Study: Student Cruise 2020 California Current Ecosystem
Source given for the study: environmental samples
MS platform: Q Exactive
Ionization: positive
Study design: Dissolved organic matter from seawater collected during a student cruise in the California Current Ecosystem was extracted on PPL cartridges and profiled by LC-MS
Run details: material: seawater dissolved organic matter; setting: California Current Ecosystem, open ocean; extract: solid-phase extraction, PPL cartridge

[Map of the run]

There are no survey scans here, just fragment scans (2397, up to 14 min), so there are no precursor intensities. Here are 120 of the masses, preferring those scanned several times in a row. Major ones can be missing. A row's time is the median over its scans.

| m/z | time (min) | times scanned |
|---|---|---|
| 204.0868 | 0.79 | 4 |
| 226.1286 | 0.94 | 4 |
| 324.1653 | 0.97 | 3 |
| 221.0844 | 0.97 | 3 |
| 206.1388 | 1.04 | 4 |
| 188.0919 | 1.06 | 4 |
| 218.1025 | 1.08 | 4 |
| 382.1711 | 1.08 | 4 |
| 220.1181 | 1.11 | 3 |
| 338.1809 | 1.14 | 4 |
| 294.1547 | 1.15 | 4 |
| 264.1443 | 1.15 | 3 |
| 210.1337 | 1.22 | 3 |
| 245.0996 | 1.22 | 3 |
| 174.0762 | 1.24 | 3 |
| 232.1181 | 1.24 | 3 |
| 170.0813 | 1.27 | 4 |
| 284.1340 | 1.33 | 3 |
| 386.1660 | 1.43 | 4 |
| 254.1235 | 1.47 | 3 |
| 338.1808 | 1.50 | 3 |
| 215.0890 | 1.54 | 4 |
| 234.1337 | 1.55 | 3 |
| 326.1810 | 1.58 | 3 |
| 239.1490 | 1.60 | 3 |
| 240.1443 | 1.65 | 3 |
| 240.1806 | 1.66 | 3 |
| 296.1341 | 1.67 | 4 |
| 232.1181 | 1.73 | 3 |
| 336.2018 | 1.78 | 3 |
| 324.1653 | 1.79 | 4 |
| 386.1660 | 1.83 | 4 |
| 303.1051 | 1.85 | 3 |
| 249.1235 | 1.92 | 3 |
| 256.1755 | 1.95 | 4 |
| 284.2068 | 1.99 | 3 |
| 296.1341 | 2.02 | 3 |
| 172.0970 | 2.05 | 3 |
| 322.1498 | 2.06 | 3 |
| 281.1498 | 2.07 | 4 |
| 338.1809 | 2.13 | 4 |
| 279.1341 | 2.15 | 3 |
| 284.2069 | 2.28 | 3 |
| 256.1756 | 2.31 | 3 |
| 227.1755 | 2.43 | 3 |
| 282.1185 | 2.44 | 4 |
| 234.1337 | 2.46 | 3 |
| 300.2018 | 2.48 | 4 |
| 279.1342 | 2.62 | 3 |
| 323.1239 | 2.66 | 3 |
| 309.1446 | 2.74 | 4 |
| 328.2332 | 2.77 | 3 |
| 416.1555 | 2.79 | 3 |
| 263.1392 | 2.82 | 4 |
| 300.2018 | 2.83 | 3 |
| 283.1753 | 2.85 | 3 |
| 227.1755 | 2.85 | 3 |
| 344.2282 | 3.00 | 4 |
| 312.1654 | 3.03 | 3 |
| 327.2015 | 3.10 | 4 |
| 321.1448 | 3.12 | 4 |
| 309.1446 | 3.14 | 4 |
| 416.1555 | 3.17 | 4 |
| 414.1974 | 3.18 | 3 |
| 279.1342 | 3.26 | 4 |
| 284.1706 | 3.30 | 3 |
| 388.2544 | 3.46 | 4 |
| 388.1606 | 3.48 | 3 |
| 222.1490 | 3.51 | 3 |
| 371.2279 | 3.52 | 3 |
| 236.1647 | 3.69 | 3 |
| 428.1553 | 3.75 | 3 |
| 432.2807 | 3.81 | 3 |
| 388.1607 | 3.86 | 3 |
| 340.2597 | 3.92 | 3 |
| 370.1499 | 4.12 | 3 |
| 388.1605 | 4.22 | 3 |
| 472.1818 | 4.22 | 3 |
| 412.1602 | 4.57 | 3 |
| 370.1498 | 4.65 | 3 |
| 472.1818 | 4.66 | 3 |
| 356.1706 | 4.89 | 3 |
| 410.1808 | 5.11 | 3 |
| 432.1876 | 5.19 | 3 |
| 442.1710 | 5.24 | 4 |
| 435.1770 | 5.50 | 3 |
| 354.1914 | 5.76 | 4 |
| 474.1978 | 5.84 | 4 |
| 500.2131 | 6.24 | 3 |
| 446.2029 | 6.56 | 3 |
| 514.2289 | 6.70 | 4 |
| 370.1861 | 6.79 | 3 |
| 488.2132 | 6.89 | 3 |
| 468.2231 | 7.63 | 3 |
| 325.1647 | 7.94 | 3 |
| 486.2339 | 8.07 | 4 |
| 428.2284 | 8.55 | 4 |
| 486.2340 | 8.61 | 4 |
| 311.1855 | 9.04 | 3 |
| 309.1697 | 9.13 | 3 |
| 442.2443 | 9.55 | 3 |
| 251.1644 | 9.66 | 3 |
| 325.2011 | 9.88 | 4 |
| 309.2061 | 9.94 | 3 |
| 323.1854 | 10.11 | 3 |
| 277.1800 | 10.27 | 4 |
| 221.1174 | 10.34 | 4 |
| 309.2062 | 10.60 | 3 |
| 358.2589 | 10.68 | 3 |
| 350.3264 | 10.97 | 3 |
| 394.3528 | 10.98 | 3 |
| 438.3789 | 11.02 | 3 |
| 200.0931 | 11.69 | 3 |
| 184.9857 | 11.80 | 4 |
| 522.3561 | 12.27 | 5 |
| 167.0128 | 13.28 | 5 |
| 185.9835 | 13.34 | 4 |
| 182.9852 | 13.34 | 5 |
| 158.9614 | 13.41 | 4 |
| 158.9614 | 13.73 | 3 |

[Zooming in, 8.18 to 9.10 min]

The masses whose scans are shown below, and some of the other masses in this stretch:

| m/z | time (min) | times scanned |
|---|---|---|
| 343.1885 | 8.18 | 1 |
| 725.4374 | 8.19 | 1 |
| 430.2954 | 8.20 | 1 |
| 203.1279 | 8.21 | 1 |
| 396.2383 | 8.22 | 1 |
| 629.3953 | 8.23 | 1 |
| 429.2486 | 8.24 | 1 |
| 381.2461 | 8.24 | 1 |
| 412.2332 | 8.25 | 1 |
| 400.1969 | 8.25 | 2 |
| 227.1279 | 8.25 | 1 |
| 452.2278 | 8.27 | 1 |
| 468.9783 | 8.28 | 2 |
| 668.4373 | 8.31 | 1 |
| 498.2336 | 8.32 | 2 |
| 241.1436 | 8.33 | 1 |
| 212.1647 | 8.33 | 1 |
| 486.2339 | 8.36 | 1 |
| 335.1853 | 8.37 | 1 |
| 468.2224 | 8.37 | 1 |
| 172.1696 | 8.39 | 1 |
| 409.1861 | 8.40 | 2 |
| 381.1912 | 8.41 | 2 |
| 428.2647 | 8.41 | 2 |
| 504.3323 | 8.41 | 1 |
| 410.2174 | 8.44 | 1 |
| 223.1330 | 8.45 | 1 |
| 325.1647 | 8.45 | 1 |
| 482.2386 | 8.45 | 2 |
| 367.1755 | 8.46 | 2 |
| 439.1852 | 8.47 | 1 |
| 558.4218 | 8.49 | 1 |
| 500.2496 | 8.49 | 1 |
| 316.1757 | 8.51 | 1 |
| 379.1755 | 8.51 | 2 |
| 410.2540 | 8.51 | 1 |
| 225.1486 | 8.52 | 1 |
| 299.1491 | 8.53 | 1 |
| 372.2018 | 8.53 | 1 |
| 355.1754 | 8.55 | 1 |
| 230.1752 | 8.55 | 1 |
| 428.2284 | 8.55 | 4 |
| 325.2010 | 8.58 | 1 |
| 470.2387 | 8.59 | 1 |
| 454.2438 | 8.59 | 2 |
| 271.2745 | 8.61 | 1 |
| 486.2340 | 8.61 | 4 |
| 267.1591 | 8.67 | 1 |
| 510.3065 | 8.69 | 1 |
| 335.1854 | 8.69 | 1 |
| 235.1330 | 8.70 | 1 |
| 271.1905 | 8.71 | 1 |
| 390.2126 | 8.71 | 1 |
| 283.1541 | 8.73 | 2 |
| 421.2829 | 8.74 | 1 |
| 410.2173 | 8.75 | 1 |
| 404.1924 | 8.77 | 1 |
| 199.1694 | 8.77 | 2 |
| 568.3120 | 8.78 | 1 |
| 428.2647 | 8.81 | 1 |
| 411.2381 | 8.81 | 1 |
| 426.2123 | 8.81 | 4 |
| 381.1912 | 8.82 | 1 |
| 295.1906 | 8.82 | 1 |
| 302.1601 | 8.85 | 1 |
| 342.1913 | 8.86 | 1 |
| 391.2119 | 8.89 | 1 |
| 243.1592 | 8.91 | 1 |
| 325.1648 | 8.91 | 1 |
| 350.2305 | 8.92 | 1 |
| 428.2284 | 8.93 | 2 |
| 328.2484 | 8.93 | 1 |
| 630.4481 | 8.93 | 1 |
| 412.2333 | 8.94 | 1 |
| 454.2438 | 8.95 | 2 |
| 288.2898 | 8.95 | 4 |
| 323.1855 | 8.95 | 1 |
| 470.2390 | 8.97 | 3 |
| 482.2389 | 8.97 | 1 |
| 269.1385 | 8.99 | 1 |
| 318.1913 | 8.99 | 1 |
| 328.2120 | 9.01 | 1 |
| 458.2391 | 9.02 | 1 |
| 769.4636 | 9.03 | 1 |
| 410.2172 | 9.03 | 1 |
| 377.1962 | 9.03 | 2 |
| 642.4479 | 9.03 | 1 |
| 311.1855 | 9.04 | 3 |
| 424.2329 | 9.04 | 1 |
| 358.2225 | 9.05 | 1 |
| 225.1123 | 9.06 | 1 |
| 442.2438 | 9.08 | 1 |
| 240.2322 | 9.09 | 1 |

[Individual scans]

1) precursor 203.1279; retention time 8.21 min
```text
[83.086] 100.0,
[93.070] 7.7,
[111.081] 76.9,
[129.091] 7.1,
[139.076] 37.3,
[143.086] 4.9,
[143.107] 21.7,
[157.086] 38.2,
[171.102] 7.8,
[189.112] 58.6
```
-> Ion C10H19O4+, likely [M+H]+ of C10H18O4; structure open. (p = 0.99). Class: Fatty Acyls.
Ranked candidates for C10H18O4 [M+H]+: 8-ethoxy-8-oxooctanoic acid, CCOC(=O)CCCCCCC(=O)O, p=0.18; Dimethyl suberate, COC(=O)CCCCCCC(=O)OC, p=0.13; Sebacic acid, O=C(O)CCCCCCCCC(=O)O, p=0.09; COC(=O)CCCCCCCC(=O)O, p=0.08; not listed, p=0.52
Peak formulas, by exact mass: 83.086: C6H11+; 93.070: C7H9+; 111.081: C7H11O+ loss of C3H8O3; 129.091: C7H13O2+ loss of C3H6O2; 139.076: C8H11O2+; 143.107: C8H15O2+ loss of C2H4O2; 157.086: C8H13O3+ loss of C2H6O; 171.102: C9H15O3+ loss of CH4O; 189.112: C9H17O4+ loss of CH2

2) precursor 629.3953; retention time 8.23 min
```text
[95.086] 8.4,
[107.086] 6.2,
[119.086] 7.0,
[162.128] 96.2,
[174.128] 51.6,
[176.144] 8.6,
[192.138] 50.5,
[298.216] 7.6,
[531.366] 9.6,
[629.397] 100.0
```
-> Candidate ion formulas, none certain: C39H53N2O5+ 0.38. Low-mass fragments fit 174.128 C12H16N+, 162.128 C11H16N+, 119.086 C9H11+, 107.086 C8H11+, 95.086 C7H11+.

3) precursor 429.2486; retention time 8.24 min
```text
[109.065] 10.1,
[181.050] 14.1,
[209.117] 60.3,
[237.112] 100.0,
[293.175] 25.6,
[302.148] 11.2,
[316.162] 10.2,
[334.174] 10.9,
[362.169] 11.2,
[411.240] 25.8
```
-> Ion C22H37O8+, likely [M+H]+ of C22H36O8; structure open. (p = 0.89).
Peak formulas, by exact mass: 109.065: C7H9O+; 181.050: C9H9O4+; 209.117: C12H17O3+; 237.112: C13H17O4+; 293.175: C17H25O4+; 411.240: C22H35O7+ loss of H2O

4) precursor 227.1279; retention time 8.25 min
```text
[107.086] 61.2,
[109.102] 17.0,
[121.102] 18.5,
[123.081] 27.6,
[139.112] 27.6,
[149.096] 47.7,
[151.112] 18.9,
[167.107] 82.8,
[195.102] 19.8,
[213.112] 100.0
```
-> Ion C12H19O4+, likely [M+H]+ of C12H18O4; structure open. (p = 0.96).
Peak formulas, by exact mass: 107.086: C8H11+; 109.102: C8H13+; 121.102: C9H13+; 123.081: C8H11O+; 139.112: C9H15O+ loss of C3H4O3; 149.096: C10H13O+ loss of C2H6O3; 151.112: C10H15O+ loss of C2H4O3; 167.107: C10H15O2+ loss of C2H4O2; 195.102: C11H15O3+ loss of CH4O; 213.112: C11H17O4+ loss of CH2

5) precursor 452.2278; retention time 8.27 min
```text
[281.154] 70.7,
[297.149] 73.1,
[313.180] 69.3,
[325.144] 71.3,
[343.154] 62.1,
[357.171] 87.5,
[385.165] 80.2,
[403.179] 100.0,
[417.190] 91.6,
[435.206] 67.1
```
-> Ion C23H34NO8+, likely [M+NH4]+ of C23H30O8; structure open. (p = 0.97). Class: Prenol lipids.
Peak formulas, by exact mass: 313.180: C20H25O3+; 325.144: C20H21O4+; 343.154: C20H23O5+; 357.171: C21H25O5+; 385.165: C22H25O6+

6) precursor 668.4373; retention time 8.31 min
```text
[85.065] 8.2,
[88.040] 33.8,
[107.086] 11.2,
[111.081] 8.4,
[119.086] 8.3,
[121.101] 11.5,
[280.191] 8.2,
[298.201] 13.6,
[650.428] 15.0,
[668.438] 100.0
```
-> Composition C36H62NO10+; not identified further. (p = 0.99).
Peak formulas, by exact mass: 85.065: C5H9O+; 88.040: C3H6NO2+; 107.086: C8H11+; 111.081: C7H11O+; 119.086: C9H11+; 121.101: C9H13+; 280.191: C16H26NO3+; 650.428: C36H60NO9+ loss of H2O; 668.438: C36H62NO10+ precursor

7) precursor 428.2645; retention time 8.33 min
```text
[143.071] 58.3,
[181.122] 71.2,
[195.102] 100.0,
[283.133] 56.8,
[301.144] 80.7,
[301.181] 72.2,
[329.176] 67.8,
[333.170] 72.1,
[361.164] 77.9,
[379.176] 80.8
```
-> Ion C22H38NO7+, likely [M+NH4]+ of C22H34O7; structure open.

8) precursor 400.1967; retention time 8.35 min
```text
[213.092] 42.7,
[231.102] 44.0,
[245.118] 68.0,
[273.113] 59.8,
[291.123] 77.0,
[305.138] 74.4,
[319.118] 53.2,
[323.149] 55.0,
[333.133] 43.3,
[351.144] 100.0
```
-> Ion C19H30NO8+, likely [M+NH4]+ of C19H26O8; structure open. (p = 0.97).
Peak formulas, by exact mass: 213.092: C14H13O2+; 273.113: C16H17O4+; 291.123: C16H19O5+; 305.138: C17H21O5+; 319.118: C17H19O6+; 323.149: C17H23O6+ loss of C2H7NO2

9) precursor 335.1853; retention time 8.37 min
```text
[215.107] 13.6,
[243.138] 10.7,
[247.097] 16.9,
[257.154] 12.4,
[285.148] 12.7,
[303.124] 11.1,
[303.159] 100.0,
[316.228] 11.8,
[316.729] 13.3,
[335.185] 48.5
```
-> Composition C19H27O5+; not identified further.

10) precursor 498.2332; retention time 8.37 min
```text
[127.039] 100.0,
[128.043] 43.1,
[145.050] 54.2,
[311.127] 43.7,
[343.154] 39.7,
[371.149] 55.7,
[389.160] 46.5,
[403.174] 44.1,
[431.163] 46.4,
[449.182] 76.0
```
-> Ion C24H36NO10+, likely [M+NH4]+ of C24H32O10; structure open. (p = 0.96).
Peak formulas, by exact mass: 127.039: C6H7O3+; 145.050: C6H9O4+; 389.160: C21H25O7+; 449.182: C23H29O9+

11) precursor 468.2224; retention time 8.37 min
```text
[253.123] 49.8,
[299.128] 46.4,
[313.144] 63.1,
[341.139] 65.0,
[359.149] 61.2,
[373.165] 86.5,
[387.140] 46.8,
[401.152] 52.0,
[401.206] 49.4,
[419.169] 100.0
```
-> Composition C23H34NO9+; not identified further. (p = 1.00).
Peak formulas, by exact mass: 253.123: C17H17O2+; 341.139: C20H21O5+; 373.165: C21H25O6+; 401.206: C19H31NO8+•

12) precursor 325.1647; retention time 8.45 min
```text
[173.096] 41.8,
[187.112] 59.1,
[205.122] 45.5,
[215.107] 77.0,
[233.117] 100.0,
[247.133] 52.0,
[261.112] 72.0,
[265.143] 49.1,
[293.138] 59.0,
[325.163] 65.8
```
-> Precursor loses CH4O to 293.138, C2H4O2 to 265.143.

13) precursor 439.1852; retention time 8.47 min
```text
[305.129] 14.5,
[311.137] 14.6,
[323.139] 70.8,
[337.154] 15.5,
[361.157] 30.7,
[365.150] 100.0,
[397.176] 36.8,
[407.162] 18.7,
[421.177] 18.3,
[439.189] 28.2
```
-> Ion C24H27N2O6+, likely [M+H]+ of C24H26N2O6; structure open. (p = 0.84).
Peak formulas, by exact mass: 305.129: C19H17N2O2+; 311.137: C15H21NO6+•; 323.139: C19H19N2O3+; 361.157: C22H21N2O3+ loss of C2H6O3; 365.150: C21H21N2O4+ loss of C3H6O2; 397.176: C22H25N2O5+ loss of C2H2O; 407.162: C23H23N2O5+ loss of CH4O; 421.177: C24H25N2O5+ loss of H2O; 439.189: C24H27N2O6+ precursor

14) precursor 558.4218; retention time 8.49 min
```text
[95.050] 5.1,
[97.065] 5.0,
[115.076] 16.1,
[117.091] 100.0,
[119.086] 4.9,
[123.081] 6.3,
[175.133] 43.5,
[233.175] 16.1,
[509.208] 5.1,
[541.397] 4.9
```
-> Tentatively PPG (9), CC(O)COC(C)COC(C)COC(C)COC(C)COC(C)COC(C)COC(C)COC(C)CO (C27H56O10, [M+NH4]+). (p = 0.63). Class: Organooxygen compounds.
Ranked candidates for C27H56O10 [M+NH4]+: PPG (9), CC(O)COC(C)COC(C)COC(C)COC(C)COC(C)COC(C)COC(C)COC(C)CO, p=0.63; not listed, p=0.37
Peak formulas, by exact mass: 95.050: C6H7O+; 97.065: C6H9O+; 115.076: C6H11O2+; 117.091: C6H13O2+; 119.086: C9H11+; 123.081: C8H11O+; 175.133: C9H19O3+; 233.175: C12H25O4+; 541.397: C27H57O10+ loss of NH3

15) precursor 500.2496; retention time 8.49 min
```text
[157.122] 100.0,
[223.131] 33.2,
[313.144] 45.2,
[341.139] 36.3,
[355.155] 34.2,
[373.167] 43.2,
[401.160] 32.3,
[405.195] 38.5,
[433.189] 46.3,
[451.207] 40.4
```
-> Ion formula probably C24H38NO10+. This ion alone may not settle the call.

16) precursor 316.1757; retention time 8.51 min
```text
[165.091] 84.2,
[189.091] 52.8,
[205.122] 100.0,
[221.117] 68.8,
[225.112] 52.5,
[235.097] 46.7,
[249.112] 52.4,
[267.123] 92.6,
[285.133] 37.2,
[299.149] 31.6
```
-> Ion C15H26NO6+, likely [M+NH4]+ of C15H22O6; structure open. (p = 0.99).
Peak formulas, by exact mass: 165.091: C10H13O2+; 189.091: C12H13O2+; 205.122: C13H17O2+; 221.117: C13H17O3+; 225.112: C12H17O4+ loss of C3H9NO2; 235.097: C13H15O4+; 249.112: C14H17O4+; 267.123: C14H19O5+; 285.133: C14H21O6+ loss of CH5N; 299.149: C15H23O6+ loss of NH3

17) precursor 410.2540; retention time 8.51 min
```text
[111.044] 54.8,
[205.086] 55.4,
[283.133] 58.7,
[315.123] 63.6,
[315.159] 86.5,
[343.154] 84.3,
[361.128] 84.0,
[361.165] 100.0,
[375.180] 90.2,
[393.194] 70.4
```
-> Ion C22H36NO6+, likely [M+NH4]+ of C22H32O6; structure open. Much of the strong signal is not assigned to this ion.

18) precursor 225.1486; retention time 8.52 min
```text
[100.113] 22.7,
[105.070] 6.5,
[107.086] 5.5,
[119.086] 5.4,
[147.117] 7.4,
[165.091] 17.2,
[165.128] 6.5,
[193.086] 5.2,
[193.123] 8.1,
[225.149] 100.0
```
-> Ion C13H21O3+, likely [M+H]+ of C13H20O3; structure open. (p = 0.77).
Peak formulas, by exact mass: 105.070: C8H9+; 107.086: C8H11+; 119.086: C9H11+; 147.117: C11H15+ loss of C2H6O3; 165.091: C10H13O2+ loss of C3H8O; 165.128: C11H17O+ loss of C2H4O2; 193.123: C12H17O2+ loss of CH4O; 225.149: C13H21O3+ precursor

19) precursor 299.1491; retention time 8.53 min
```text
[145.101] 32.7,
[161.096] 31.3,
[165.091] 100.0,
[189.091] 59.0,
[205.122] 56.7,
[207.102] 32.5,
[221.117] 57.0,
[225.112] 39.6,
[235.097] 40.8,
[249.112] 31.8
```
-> Comes out with scan 16, and the two masses fit one molecule, C15H22O6, as [M+NH4]+ there and [M+H]+ here. That would make the ion C15H23O6+.
Peak formulas, by exact mass: 145.101: C11H13+; 161.096: C11H13O+; 165.091: C10H13O2+; 189.091: C12H13O2+; 205.122: C13H17O2+ loss of C2H6O4; 207.102: C12H15O3+ loss of C3H8O3; 221.117: C13H17O3+ loss of C2H6O3; 235.097: C13H15O4+; 249.112: C14H17O4+

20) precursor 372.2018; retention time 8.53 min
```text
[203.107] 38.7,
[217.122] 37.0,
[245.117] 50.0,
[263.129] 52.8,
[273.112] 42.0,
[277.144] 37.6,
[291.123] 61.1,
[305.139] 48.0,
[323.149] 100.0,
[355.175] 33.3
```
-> Ion C18H30NO7+, likely [M+NH4]+ of C18H26O7; structure open. (p = 0.92). Class: Prenol lipids.
Peak formulas, by exact mass: 203.107: C13H15O2+; 245.117: C15H17O3+; 263.129: C15H19O4+; 273.112: C16H17O4+; 277.144: C16H21O4+; 305.139: C17H21O5+; 355.175: C18H27O7+ loss of NH3

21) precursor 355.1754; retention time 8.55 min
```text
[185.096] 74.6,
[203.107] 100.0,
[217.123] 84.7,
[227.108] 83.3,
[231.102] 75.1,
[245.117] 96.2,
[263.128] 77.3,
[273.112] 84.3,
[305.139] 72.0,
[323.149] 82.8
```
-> Appears at about the same time as scan 20, and the two masses fit one molecule, C18H26O7, as [M+NH4]+ there and [M+H]+ here. So this ion is probably C18H27O7+.
Peak formulas, by exact mass: 185.096: C13H13O+; 203.107: C13H15O2+; 217.123: C14H17O2+; 227.108: C15H15O2+; 245.117: C15H17O3+; 263.128: C15H19O4+ loss of C3H8O3; 273.112: C16H17O4+; 305.139: C17H21O5+; 323.149: C17H23O6+ loss of CH4O

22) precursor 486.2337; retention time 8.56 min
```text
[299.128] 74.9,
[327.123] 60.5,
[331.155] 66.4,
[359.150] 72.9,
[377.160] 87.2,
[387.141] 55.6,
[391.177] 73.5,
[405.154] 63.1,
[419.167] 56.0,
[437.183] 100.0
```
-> Ion C23H36NO10+, likely [M+NH4]+ of C23H32O10; structure open. (p = 0.96).
Peak formulas, by exact mass: 359.150: C20H23O6+; 377.160: C20H25O7+; 391.177: C21H27O7+; 437.183: C22H29O9+

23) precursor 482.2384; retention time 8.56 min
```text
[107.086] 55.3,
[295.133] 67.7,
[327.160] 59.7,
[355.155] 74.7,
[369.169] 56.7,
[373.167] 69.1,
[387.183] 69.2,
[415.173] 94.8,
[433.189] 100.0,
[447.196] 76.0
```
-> Composition C24H36NO9+; not identified further.

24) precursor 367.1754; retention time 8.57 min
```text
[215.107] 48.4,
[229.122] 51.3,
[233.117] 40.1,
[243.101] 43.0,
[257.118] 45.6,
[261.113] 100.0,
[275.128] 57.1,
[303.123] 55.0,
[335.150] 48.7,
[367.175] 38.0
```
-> Ion C19H27O7+, likely [M+H]+ of C19H26O7; structure open. (p = 0.88).
Peak formulas, by exact mass: 215.107: C14H15O2+; 229.122: C15H17O2+; 257.118: C16H17O3+; 261.113: C15H17O4+; 275.128: C16H19O4+ loss of C3H8O3; 303.123: C17H19O5+; 335.150: C18H23O6+ loss of CH4O; 367.175: C19H27O7+ precursor

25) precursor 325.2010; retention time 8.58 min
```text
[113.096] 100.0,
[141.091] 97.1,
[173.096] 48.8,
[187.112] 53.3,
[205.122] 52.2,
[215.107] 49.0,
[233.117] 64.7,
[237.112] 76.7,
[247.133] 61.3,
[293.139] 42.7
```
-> Composition C18H29O5+; not identified further. (p = 0.91).
Peak formulas, by exact mass: 113.096: C7H13O+; 141.091: C8H13O2+; 173.096: C12H13O+; 205.122: C13H17O2+

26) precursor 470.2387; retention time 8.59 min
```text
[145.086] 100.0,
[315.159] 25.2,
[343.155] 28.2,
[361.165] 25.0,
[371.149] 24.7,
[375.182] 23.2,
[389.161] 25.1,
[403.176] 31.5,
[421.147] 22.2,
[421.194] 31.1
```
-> Ion C23H36NO9+, likely [M+NH4]+ of C23H32O9; structure open. (p = 0.96).
Peak formulas, by exact mass: 145.086: C7H13O3+; 343.155: C20H23O5+; 361.165: C20H25O6+; 371.149: C21H23O6+; 375.182: C21H27O6+; 389.161: C21H25O7+; 403.176: C22H27O7+

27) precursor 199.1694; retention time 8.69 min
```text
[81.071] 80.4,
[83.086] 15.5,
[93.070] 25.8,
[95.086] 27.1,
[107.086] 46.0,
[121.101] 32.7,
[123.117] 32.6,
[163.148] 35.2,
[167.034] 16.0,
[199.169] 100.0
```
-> Composition C12H23O2+; not identified further. (p = 1.00).
Peak formulas, by exact mass: 81.071: C6H9+; 83.086: C6H11+; 93.070: C7H9+; 95.086: C7H11+; 107.086: C8H11+; 121.101: C9H13+; 123.117: C9H15+ loss of C3H8O2; 163.148: C12H19+ loss of 2 H2O; 199.169: C12H23O2+ precursor

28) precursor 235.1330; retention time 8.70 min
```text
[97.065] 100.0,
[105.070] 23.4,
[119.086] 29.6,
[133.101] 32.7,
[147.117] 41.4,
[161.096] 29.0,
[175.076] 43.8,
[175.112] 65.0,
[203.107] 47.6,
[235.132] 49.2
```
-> Composition C14H19O3+; not identified further. (p = 0.99).
Peak formulas, by exact mass: 97.065: C6H9O+; 105.070: C8H9+; 119.086: C9H11+; 133.101: C10H13+; 147.117: C11H15+ loss of C3H4O3; 161.096: C11H13O+ loss of C3H6O2; 175.076: C11H11O2+ loss of C3H8O; 175.112: C12H15O+ loss of C2H4O2; 203.107: C13H15O2+ loss of CH4O; 235.132: C14H19O3+ precursor

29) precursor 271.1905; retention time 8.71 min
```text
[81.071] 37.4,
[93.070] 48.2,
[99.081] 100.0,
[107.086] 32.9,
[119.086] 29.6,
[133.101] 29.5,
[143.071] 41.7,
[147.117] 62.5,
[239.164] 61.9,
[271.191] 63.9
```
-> Ion C15H27O4+, likely [M+H]+ of C15H26O4; structure open. (p = 0.87).
Peak formulas, by exact mass: 81.071: C6H9+; 93.070: C7H9+; 99.081: C6H11O+; 107.086: C8H11+; 119.086: C9H11+; 133.101: C10H13+; 143.071: C7H11O3+; 147.117: C11H15+; 239.164: C14H23O3+ loss of CH4O; 271.191: C15H27O4+ precursor

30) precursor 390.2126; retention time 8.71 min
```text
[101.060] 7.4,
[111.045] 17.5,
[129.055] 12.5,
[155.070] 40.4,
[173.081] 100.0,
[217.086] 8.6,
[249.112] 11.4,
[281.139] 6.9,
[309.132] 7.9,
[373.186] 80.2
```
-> Ion C18H32NO8+, likely [M+NH4]+ of C18H28O8; structure open. (p = 0.96).
Ranked candidates for C18H28O8 [M+NH4]+: O=C1CCCCC(=O)OCCOC(=O)CCCCC(=O)OCCCCO1 (in silico), p=0.11; not listed, p=0.89
Peak formulas, by exact mass: 101.060: C5H9O2+; 111.045: C6H7O2+; 129.055: C6H9O3+; 155.070: C8H11O3+; 173.081: C8H13O4+; 281.139: C15H21O5+; 373.186: C18H29O8+ loss of NH3

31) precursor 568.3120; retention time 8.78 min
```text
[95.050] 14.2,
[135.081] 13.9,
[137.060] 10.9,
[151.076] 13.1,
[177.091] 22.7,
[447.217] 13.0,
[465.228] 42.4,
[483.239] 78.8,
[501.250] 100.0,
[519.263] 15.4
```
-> Ion C29H46NO10+, likely [M+NH4]+ of C29H42O10; structure open. (p = 0.97).
Peak formulas, by exact mass: 95.050: C6H7O+; 135.081: C9H11O+; 137.060: C8H9O2+; 151.076: C9H11O2+; 177.091: C11H13O2+; 465.228: C28H33O6+; 483.239: C28H35O7+; 501.250: C28H37O8+

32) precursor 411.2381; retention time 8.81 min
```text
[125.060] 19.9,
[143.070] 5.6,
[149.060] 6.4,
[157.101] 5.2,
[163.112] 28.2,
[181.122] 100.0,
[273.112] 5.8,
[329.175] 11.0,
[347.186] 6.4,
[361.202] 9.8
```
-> Ion C22H35O7+, likely [M+H]+ of C22H34O7; structure open. (p = 0.91).
Peak formulas, by exact mass: 125.060: C7H9O2+; 143.070: C7H11O3+; 149.060: C9H9O2+; 157.101: C12H13+; 163.112: C11H15O+; 181.122: C11H17O2+; 347.186: C20H27O5+; 361.202: C21H29O5+

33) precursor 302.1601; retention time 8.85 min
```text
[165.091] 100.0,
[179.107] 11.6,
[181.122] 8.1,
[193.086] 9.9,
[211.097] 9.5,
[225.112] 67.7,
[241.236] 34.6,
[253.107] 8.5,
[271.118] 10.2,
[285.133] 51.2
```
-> Ion C14H24NO6+, likely [M+NH4]+ of C14H20O6; structure open. (p = 0.92).
Peak formulas, by exact mass: 165.091: C10H13O2+; 179.107: C11H15O2+; 181.122: C11H17O2+; 193.086: C11H13O3+; 211.097: C11H15O4+ loss of C3H9NO2; 225.112: C12H17O4+ loss of C2H7NO2; 253.107: C13H17O5+; 271.118: C13H19O6+ loss of CH5N

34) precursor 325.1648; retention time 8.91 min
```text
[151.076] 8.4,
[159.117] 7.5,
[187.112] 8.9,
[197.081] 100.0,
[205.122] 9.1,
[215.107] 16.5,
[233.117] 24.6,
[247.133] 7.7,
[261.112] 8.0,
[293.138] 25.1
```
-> Ion C17H25O6+, likely [M+H]+ of C17H24O6; structure open. (p = 0.96).
Peak formulas, by exact mass: 151.076: C9H11O2+; 159.117: C12H15+; 187.112: C13H15O+; 197.081: C10H13O4+; 205.122: C13H17O2+; 215.107: C14H15O2+; 233.117: C14H17O3+ loss of C3H8O3; 247.133: C15H19O3+ loss of C2H6O3; 261.112: C15H17O4+; 293.138: C16H21O5+ loss of CH4O

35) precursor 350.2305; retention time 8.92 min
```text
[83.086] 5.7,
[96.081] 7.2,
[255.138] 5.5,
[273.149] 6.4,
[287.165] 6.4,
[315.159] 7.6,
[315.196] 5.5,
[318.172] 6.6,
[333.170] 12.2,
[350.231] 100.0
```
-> Composition C18H33NNaO4+; not identified further. This ion alone may not settle the call. (p = 0.96).
Peak formulas, by exact mass: 83.086: C6H11+; 96.081: C6H10N+; 350.231: C18H33NNaO4+ precursor

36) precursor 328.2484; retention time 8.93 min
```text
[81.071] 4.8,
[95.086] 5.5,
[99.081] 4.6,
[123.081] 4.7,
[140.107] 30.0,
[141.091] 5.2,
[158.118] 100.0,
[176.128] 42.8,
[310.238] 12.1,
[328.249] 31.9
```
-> Level 3: C18H33NO4 | [M+H]+ | CC(C)CC1NC(=O)CCCCCCCC(C)OC(=O)CC1O or isomer.
Peak formulas, by exact mass: 123.081: C8H11O+; 140.107: C8H14NO+; 158.118: C8H16NO2+; 176.128: C8H18NO3+; 310.238: C18H32NO3+ loss of H2O; 328.249: C18H34NO4+ precursor

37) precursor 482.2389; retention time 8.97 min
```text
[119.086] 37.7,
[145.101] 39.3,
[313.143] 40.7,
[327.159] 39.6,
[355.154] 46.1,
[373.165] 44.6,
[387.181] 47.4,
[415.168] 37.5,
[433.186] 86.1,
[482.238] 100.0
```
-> Composition C24H36NO9+; not identified further. (p = 1.00).
Peak formulas, by exact mass: 119.086: C9H11+; 145.101: C11H13+; 355.154: C21H23O5+; 373.165: C21H25O6+; 387.181: C22H27O6+; 433.186: C23H29O8+; 482.238: C24H36NO9+ precursor

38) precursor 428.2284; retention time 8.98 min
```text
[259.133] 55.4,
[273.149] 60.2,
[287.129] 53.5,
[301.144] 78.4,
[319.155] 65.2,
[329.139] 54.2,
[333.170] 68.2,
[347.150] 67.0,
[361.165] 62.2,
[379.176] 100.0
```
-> Ion C21H34NO8+, likely [M+NH4]+ of C21H30O8; structure open. (p = 0.98).
Peak formulas, by exact mass: 301.144: C18H21O4+; 319.155: C18H23O5+; 329.139: C19H21O5+; 333.170: C19H25O5+; 347.150: C19H23O6+; 361.165: C20H25O6+; 379.176: C20H27O7+

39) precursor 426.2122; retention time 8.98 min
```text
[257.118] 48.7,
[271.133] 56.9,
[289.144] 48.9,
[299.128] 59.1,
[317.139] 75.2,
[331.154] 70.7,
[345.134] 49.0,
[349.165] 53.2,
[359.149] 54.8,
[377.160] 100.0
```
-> Ion C21H32NO8+, likely [M+NH4]+ of C21H28O8; structure open. (p = 0.97).
Peak formulas, by exact mass: 289.144: C17H21O4+; 299.128: C18H19O4+; 317.139: C18H21O5+; 331.154: C19H23O5+; 345.134: C19H21O6+; 349.165: C19H25O6+ loss of C2H7NO2; 377.160: C20H25O7+

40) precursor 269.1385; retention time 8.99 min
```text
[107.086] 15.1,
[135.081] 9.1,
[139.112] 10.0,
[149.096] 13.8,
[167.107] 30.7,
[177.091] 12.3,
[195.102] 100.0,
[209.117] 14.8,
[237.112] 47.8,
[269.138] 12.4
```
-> Composition C14H21O5+; not identified further. (p = 1.00).
Peak formulas, by exact mass: 107.086: C8H11+; 135.081: C9H11O+; 139.112: C9H15O+; 149.096: C10H13O+; 167.107: C10H15O2+; 177.091: C11H13O2+ loss of C3H8O3; 195.102: C11H15O3+ loss of C3H6O2; 209.117: C12H17O3+ loss of C2H4O2; 237.112: C13H17O4+ loss of CH4O; 269.138: C14H21O5+ precursor

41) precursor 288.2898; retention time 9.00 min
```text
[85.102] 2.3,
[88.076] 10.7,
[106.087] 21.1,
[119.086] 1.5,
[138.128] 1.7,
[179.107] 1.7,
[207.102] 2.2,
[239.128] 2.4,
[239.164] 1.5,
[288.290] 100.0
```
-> Composition C17H38NO2+; not identified further. (p = 0.99).
Peak formulas, by exact mass: 85.102: C6H13+; 288.290: C17H38NO2+ precursor

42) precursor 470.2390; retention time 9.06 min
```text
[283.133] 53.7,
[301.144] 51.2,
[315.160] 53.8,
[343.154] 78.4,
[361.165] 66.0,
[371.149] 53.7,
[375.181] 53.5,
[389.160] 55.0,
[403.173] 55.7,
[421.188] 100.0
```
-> Ion C23H36NO9+, likely [M+NH4]+ of C23H32O9; structure open. (p = 0.97).
Peak formulas, by exact mass: 343.154: C20H23O5+; 361.165: C20H25O6+; 371.149: C21H23O6+; 375.181: C21H27O6+; 389.160: C21H25O7+; 421.188: C22H29O8+

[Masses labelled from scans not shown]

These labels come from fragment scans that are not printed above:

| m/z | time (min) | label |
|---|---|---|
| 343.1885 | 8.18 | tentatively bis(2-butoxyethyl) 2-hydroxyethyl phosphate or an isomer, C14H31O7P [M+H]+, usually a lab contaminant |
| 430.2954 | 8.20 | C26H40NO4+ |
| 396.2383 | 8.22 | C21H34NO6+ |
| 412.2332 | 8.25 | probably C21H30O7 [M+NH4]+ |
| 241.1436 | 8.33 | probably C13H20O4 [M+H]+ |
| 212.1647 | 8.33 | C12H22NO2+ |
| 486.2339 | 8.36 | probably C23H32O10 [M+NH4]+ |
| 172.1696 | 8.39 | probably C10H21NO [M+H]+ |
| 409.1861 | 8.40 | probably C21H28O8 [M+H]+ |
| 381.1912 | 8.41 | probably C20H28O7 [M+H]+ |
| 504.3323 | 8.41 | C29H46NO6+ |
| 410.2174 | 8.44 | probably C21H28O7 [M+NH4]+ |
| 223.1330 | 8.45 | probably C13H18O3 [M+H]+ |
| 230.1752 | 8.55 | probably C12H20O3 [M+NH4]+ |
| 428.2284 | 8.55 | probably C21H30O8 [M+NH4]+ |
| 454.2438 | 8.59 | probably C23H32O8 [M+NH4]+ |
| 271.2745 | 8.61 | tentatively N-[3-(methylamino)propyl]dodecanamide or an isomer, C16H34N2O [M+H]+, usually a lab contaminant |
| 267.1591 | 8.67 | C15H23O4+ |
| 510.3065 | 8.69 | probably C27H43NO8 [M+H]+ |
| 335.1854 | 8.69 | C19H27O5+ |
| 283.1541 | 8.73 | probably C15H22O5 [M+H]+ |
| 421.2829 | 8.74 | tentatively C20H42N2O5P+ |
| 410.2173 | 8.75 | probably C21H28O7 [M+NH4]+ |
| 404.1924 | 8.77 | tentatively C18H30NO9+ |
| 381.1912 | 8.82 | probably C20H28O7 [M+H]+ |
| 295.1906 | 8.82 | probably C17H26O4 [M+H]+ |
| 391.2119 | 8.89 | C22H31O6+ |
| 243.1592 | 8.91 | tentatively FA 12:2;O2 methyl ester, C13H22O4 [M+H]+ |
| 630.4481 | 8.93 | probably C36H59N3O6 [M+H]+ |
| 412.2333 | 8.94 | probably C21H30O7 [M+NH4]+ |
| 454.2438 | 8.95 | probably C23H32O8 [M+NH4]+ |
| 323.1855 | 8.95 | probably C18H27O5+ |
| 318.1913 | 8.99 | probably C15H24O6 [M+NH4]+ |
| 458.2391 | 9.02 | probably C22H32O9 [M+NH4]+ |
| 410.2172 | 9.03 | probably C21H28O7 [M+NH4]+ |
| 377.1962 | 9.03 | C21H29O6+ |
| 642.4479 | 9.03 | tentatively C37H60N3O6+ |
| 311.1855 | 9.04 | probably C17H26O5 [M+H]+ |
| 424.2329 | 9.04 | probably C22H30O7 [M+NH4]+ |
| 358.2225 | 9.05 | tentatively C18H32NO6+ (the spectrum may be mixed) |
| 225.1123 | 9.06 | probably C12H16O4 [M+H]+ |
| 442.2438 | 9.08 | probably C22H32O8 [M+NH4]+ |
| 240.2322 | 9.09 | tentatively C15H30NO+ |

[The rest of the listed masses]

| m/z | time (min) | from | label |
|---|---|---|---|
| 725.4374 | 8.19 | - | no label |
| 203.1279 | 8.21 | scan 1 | probably C10H18O4 [M+H]+ |
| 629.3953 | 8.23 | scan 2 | no label |
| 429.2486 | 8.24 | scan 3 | probably C22H36O8 [M+H]+ |
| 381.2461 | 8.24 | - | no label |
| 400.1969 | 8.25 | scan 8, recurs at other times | probably C19H26O8 [M+NH4]+ (perhaps background, or a peak's tail) |
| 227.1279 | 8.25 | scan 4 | probably C12H18O4 [M+H]+ |
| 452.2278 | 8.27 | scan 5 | probably C23H30O8 [M+NH4]+ |
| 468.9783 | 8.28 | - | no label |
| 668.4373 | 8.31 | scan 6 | C36H62NO10+ |
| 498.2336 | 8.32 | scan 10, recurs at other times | probably C24H32O10 [M+NH4]+ (perhaps background, or a peak's tail) |
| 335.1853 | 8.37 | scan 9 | probably C19H27O5+ |
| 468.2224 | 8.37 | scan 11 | C23H34NO9+ |
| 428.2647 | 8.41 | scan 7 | probably C22H34O7 [M+NH4]+ |
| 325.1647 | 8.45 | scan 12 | no label |
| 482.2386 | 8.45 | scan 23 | probably C24H36NO9+ |
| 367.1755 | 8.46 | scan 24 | probably C19H26O7 [M+H]+ |
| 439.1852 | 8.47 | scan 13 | probably C24H26N2O6 [M+H]+ |
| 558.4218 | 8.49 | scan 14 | tentatively PPG (9), C27H56O10 [M+NH4]+, usually a lab contaminant |
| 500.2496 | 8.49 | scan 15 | tentatively C24H38NO10+ |
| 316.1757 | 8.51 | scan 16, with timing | probably [M+NH4]+ of the molecule that gives 299.1491 (C15H22O6) |
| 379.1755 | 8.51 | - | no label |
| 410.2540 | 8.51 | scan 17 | probably C22H32O6 [M+NH4]+ (the spectrum may be mixed) |
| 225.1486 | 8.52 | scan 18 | probably C13H20O3 [M+H]+ |
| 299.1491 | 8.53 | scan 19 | probably C15H22O6 [M+H]+ |
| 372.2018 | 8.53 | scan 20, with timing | probably [M+NH4]+ of the molecule that gives 355.1754 (C18H26O7) |
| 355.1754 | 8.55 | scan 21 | probably C18H26O7 [M+H]+ |
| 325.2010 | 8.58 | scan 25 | C18H29O5+ |
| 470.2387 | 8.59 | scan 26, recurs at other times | probably C23H32O9 [M+NH4]+ (perhaps background, or a peak's tail) |
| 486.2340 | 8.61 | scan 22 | probably C23H32O10 [M+NH4]+ |
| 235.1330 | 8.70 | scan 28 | C14H19O3+ |
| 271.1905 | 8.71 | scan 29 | probably C15H26O4 [M+H]+ |
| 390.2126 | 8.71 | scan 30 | probably C18H28O8 [M+NH4]+ |
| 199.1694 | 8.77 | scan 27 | C12H23O2+ |
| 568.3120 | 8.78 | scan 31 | probably C29H42O10 [M+NH4]+ |
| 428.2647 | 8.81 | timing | probably [M+NH4]+ of the molecule that gives 411.2381 (C22H34O7) |
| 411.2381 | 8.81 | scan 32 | probably C22H34O7 [M+H]+ |
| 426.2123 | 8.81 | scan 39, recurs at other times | probably C21H28O8 [M+NH4]+ (perhaps background, or a peak's tail) |
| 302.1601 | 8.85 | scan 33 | probably C14H20O6 [M+NH4]+ |
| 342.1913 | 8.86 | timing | probably [M+NH4]+ of the molecule that gives 325.1648 (C17H24O6) |
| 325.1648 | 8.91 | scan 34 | probably C17H24O6 [M+H]+ |
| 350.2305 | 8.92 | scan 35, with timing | probably [M+Na]+ of the molecule that gives 328.2484 (tentatively CC(C)CC1NC(=O)CCCCCCCC(C)OC(=O)CC1O or an isomer) |
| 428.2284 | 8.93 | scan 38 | probably C21H30O8 [M+NH4]+ |
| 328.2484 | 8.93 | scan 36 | tentatively CC(C)CC1NC(=O)CCCCCCCC(C)OC(=O)CC1O or an isomer, C18H33NO4 [M+H]+ |
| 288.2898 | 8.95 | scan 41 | C17H38NO2+ |
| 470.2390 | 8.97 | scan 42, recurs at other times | probably C23H32O9 [M+NH4]+ (perhaps background, or a peak's tail) |
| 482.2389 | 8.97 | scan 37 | C24H36NO9+ |
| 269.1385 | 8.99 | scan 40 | C14H21O5+ |
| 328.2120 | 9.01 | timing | probably [M+NH4]+ of the molecule that gives 311.1855 (C17H26O5) |
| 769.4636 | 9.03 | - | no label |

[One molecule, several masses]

- At 8.53 min, 2 masses probably come from one molecule, C15H22O6: 299.1491 [M+H]+ and 316.1757 [M+NH4]+.
- At 8.55 min, 2 masses probably come from one molecule, C18H26O7: 355.1754 [M+H]+ and 372.2018 [M+NH4]+.
- At 8.81 min, 2 masses probably come from one molecule, C22H34O7: 411.2381 [M+H]+ and 428.2647 [M+NH4]+.
- At 8.91 min, 2 masses probably come from one molecule, C17H24O6: 325.1648 [M+H]+ and 342.1913 [M+NH4]+.
- At 8.93 min, 2 masses probably come from one molecule, tentatively CC(C)CC1NC(=O)CCCCCCCC(C)OC(=O)CC1O or an isomer (C18H33NO4): 328.2484 [M+H]+ and 350.2305 [M+Na]+.
- At 9.04 min, 2 masses probably come from one molecule, C17H26O5: 311.1855 [M+H]+ and 328.2120 [M+NH4]+.